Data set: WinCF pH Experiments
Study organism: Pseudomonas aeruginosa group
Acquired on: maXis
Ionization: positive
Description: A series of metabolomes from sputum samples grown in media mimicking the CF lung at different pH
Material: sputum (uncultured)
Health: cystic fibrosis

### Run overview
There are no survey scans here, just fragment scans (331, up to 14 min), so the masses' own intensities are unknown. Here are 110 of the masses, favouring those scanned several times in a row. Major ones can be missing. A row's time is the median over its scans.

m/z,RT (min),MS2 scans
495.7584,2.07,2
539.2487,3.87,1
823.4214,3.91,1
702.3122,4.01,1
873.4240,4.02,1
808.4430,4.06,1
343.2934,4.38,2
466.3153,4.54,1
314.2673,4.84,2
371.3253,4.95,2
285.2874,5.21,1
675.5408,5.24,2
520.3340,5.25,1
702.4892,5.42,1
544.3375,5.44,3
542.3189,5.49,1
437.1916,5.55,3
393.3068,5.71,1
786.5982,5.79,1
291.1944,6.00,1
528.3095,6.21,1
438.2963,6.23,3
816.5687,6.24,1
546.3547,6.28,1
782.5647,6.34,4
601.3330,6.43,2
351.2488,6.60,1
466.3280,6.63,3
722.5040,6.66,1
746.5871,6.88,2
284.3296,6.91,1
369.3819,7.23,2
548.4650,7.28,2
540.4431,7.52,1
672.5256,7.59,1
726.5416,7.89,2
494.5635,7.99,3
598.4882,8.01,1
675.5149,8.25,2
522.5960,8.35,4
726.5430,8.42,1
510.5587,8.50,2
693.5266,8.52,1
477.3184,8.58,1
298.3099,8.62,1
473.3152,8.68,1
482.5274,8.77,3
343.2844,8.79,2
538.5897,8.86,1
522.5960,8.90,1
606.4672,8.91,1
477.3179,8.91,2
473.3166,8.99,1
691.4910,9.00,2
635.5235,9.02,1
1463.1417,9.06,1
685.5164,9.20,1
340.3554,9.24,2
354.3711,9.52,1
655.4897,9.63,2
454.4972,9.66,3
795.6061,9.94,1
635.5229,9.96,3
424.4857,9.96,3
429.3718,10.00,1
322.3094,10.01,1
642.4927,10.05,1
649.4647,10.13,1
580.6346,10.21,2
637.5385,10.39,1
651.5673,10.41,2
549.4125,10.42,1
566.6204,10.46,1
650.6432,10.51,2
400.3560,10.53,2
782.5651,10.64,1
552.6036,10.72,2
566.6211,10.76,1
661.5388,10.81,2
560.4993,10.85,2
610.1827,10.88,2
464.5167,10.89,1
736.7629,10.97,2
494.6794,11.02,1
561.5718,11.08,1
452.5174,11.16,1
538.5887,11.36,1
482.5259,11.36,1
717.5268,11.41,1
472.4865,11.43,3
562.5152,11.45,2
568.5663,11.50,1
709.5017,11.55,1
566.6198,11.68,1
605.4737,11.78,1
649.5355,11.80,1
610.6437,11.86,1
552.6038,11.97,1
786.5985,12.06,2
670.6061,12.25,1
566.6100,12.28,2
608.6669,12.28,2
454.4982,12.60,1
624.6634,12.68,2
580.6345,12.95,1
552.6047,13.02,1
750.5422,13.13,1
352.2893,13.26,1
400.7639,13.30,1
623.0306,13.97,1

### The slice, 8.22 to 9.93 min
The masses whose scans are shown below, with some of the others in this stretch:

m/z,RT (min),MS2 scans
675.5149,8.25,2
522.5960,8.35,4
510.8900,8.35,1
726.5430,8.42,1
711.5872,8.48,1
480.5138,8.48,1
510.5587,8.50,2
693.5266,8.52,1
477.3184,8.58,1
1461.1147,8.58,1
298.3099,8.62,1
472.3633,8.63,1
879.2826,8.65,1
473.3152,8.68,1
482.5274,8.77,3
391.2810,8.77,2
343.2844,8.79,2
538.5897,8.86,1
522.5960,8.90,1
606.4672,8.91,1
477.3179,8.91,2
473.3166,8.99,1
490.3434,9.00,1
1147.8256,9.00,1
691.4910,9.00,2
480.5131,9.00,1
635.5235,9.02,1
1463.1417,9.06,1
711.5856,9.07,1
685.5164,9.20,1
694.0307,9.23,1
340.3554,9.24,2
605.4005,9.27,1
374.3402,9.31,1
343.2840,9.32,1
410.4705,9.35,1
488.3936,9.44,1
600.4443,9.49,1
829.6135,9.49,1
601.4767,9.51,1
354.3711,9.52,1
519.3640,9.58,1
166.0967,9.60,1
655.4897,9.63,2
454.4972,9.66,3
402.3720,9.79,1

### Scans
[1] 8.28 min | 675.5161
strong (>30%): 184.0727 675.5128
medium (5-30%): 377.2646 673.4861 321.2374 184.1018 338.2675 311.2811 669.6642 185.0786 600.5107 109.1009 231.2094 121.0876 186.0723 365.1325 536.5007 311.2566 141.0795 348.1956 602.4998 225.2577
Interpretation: By mass alone: 109.1009 C8H13+.

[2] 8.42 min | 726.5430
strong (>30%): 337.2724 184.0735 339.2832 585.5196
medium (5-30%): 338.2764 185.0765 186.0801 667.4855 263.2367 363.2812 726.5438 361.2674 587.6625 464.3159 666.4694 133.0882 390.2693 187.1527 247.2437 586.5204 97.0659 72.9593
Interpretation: Ion formula probably C41H77NO7P+. Estimated probability 0.82. Likely class: Glycerophospholipids.

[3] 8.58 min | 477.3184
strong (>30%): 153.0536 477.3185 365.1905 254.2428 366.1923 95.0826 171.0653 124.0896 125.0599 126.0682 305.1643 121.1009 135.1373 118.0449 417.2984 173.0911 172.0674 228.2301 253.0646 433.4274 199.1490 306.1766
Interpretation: Ion formula probably C26H46NaO6+. A better scan would help confirm this. Some main peaks are unassigned, so the spectrum may be mixed.

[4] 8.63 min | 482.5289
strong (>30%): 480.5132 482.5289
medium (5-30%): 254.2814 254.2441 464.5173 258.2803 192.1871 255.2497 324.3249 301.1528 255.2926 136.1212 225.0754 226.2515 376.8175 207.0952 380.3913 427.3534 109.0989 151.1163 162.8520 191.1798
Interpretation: The ion is C32H68NO+. A better scan would help confirm this.

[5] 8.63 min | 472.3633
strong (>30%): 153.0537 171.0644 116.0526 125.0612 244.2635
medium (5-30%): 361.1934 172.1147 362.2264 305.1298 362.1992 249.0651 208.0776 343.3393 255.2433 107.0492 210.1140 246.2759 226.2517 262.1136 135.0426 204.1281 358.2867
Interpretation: Ion formula probably C26H50NO6+.

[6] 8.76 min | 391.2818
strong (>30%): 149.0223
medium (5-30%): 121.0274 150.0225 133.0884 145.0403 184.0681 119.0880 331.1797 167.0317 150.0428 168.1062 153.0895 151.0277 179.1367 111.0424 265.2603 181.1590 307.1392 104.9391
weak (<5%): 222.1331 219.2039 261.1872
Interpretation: Ion formula probably C24H39O4+. Estimated probability 0.69. Likely class: Benzene and substituted derivatives.

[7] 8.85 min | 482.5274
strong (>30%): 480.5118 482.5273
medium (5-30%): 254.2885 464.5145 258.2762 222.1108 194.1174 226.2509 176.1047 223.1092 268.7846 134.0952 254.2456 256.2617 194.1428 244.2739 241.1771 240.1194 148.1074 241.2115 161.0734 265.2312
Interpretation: Ion formula probably C32H68NO+. A better scan would help confirm this.

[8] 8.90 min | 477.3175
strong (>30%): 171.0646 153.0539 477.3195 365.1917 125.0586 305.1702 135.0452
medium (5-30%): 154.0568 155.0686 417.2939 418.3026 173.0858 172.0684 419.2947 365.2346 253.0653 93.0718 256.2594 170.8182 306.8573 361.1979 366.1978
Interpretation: Fragments: 365.1917 C18H30NaO6+, 171.0646 C8H11O4+, 153.0539 C8H9O3+. Likely formula C26H46O6 ([M+Na]+, ion C26H46NaO6+). Estimated probability 0.87.
Candidates for C26H46O6 [M+Na]+, with the chance of each: 0.06 CCCCC(CC)COC(=O)C1CCC(OC(C)=O)CC1C(=O)OCC(CC)CCCC (in silico); 0.04 CCCCC(CC)COC(=O)C1CC(OC(C)=O)CC(C(=O)OCC(CC)CCCC)C1 (in silico); 0.90 none of these

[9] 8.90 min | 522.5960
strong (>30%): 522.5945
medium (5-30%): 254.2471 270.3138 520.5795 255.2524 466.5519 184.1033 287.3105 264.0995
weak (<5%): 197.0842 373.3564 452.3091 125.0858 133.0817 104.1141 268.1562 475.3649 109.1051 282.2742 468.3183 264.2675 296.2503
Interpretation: Ion formula probably C36H76N+.

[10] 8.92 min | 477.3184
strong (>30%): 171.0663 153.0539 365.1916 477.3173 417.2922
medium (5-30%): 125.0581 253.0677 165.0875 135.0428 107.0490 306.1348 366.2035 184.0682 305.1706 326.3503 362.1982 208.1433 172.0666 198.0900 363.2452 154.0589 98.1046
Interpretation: Ion formula probably C26H46NaO6+. A better scan would help confirm this.

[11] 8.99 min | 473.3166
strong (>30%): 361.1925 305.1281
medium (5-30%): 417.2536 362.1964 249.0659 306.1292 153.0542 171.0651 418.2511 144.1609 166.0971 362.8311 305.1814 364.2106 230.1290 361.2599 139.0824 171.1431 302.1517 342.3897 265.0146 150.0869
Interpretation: Ion formula probably C31H41N2O2+. This ion alone may not settle the call. Estimated probability 0.86.

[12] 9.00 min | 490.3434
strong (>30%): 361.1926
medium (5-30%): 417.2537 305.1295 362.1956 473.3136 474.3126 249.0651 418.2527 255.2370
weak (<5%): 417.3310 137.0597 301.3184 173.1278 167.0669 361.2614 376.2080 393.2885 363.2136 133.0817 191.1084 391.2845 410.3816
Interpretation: The ion is C31H44N3O2+. A better scan would help confirm this. Estimated probability 0.93.

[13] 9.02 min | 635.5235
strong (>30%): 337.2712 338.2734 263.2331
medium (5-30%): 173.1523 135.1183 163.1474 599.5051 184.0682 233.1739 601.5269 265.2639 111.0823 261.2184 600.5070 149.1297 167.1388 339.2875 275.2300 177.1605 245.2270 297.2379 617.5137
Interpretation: The ion is C39H71O6+. Estimated probability 0.99.

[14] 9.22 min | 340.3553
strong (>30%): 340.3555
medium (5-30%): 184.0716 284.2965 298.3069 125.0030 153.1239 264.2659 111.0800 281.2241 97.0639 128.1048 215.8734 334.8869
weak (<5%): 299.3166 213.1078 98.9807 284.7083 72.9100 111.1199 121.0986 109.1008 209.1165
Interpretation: Precursor loses C3H6 to 298.3069. By mass alone: 109.1008 C8H13+.

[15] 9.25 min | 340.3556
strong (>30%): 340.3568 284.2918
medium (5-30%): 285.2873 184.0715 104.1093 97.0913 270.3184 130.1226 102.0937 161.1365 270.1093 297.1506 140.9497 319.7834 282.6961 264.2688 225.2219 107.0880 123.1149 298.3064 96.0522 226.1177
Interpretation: Precursor loses C4H8 to 284.2918.

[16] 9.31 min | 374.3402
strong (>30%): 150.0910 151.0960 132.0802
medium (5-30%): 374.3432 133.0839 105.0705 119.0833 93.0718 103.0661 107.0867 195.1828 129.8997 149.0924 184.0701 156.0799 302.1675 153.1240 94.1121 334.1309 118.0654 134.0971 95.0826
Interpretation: By mass alone: 156.0799 C11H10N+, 134.0971 C9H12N+, 132.0802 C9H10N+, 118.0654 C8H8N+, 105.0705 C8H9+.

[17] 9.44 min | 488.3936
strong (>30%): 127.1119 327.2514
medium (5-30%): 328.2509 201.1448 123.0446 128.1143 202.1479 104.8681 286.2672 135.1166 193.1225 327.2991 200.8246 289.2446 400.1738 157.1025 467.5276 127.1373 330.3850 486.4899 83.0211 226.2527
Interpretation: Assigned product ions: 327.2514 C19H35O4+, 226.2527 C15H32N+, 193.1225 C12H17O2+, 135.1166 C10H15+, 127.1119 C8H15O+, 123.0446 C7H7O2+. Ion formula probably C27H54NO6+.

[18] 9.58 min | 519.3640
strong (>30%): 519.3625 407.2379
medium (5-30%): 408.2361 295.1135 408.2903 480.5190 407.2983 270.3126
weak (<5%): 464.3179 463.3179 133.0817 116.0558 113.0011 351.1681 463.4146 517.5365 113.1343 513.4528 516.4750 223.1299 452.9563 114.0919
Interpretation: By mass alone: 114.0919 C6H12NO+.

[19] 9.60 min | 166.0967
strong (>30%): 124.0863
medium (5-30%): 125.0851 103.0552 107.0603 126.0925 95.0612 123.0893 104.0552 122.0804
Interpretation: Likely formula C8H11N3O ([M+H]+, ion C8H12N3O+). Estimated probability 0.94.

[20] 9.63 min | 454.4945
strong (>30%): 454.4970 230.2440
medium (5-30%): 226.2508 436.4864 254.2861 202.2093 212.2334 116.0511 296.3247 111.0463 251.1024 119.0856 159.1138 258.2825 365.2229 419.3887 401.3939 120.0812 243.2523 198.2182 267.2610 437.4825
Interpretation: By mass alone: 120.0812 C8H10N+, 119.0856 C9H11+. Possible markers: 120.0812 (phenylalanine immonium).

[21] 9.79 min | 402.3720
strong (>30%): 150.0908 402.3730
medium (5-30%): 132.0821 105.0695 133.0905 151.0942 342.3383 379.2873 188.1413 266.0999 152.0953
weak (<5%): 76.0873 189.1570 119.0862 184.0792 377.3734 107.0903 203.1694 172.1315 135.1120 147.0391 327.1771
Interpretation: Assigned ions: 150.0908 C9H12NO+, 105.0695 C8H9+. Ion formula probably C27H48NO+. Estimated probability 0.73.

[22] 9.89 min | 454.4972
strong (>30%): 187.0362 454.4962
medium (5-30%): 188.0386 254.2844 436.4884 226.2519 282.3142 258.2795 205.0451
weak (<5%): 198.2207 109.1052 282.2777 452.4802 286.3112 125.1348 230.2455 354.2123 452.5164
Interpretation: Ion formula probably C30H64NO+. A better scan would help confirm this. Some main peaks are unassigned, so the spectrum may be mixed.

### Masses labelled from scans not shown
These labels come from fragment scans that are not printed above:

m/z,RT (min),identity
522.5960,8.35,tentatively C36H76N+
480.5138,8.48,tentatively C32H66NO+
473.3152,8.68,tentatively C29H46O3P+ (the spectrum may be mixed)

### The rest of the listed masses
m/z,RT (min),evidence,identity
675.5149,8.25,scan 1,unlabelled
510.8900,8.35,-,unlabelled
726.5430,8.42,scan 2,tentatively C41H77NO7P+
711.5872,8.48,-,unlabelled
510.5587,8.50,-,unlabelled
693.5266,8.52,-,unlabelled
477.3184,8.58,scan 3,tentatively C26H46NaO6+ (the spectrum may be mixed)
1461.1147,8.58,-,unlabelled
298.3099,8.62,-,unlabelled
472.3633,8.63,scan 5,tentatively C26H50NO6+
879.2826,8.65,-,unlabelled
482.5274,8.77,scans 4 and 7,probably C32H68NO+
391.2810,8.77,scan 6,tentatively C24H39O4+
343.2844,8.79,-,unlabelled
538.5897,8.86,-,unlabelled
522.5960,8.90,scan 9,tentatively C36H76N+
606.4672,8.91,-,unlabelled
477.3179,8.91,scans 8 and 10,probably C26H46O6 [M+Na]+
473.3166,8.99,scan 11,tentatively C31H41N2O2+
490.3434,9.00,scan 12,probably C31H44N3O2+
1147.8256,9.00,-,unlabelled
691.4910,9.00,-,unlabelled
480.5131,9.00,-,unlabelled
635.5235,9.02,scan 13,C39H71O6+
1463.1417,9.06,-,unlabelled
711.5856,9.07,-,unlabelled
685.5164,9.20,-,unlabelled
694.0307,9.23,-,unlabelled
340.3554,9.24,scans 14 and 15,unlabelled
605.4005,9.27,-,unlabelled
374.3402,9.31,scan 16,unlabelled
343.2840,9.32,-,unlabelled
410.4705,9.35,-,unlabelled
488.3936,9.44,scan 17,tentatively C27H54NO6+
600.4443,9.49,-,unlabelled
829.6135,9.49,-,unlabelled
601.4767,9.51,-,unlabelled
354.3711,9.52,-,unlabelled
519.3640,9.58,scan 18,unlabelled
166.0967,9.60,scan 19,probably C8H11N3O [M+H]+
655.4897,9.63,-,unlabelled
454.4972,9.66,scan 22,tentatively C30H64NO+ (the spectrum may be mixed)
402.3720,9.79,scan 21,tentatively C27H48NO+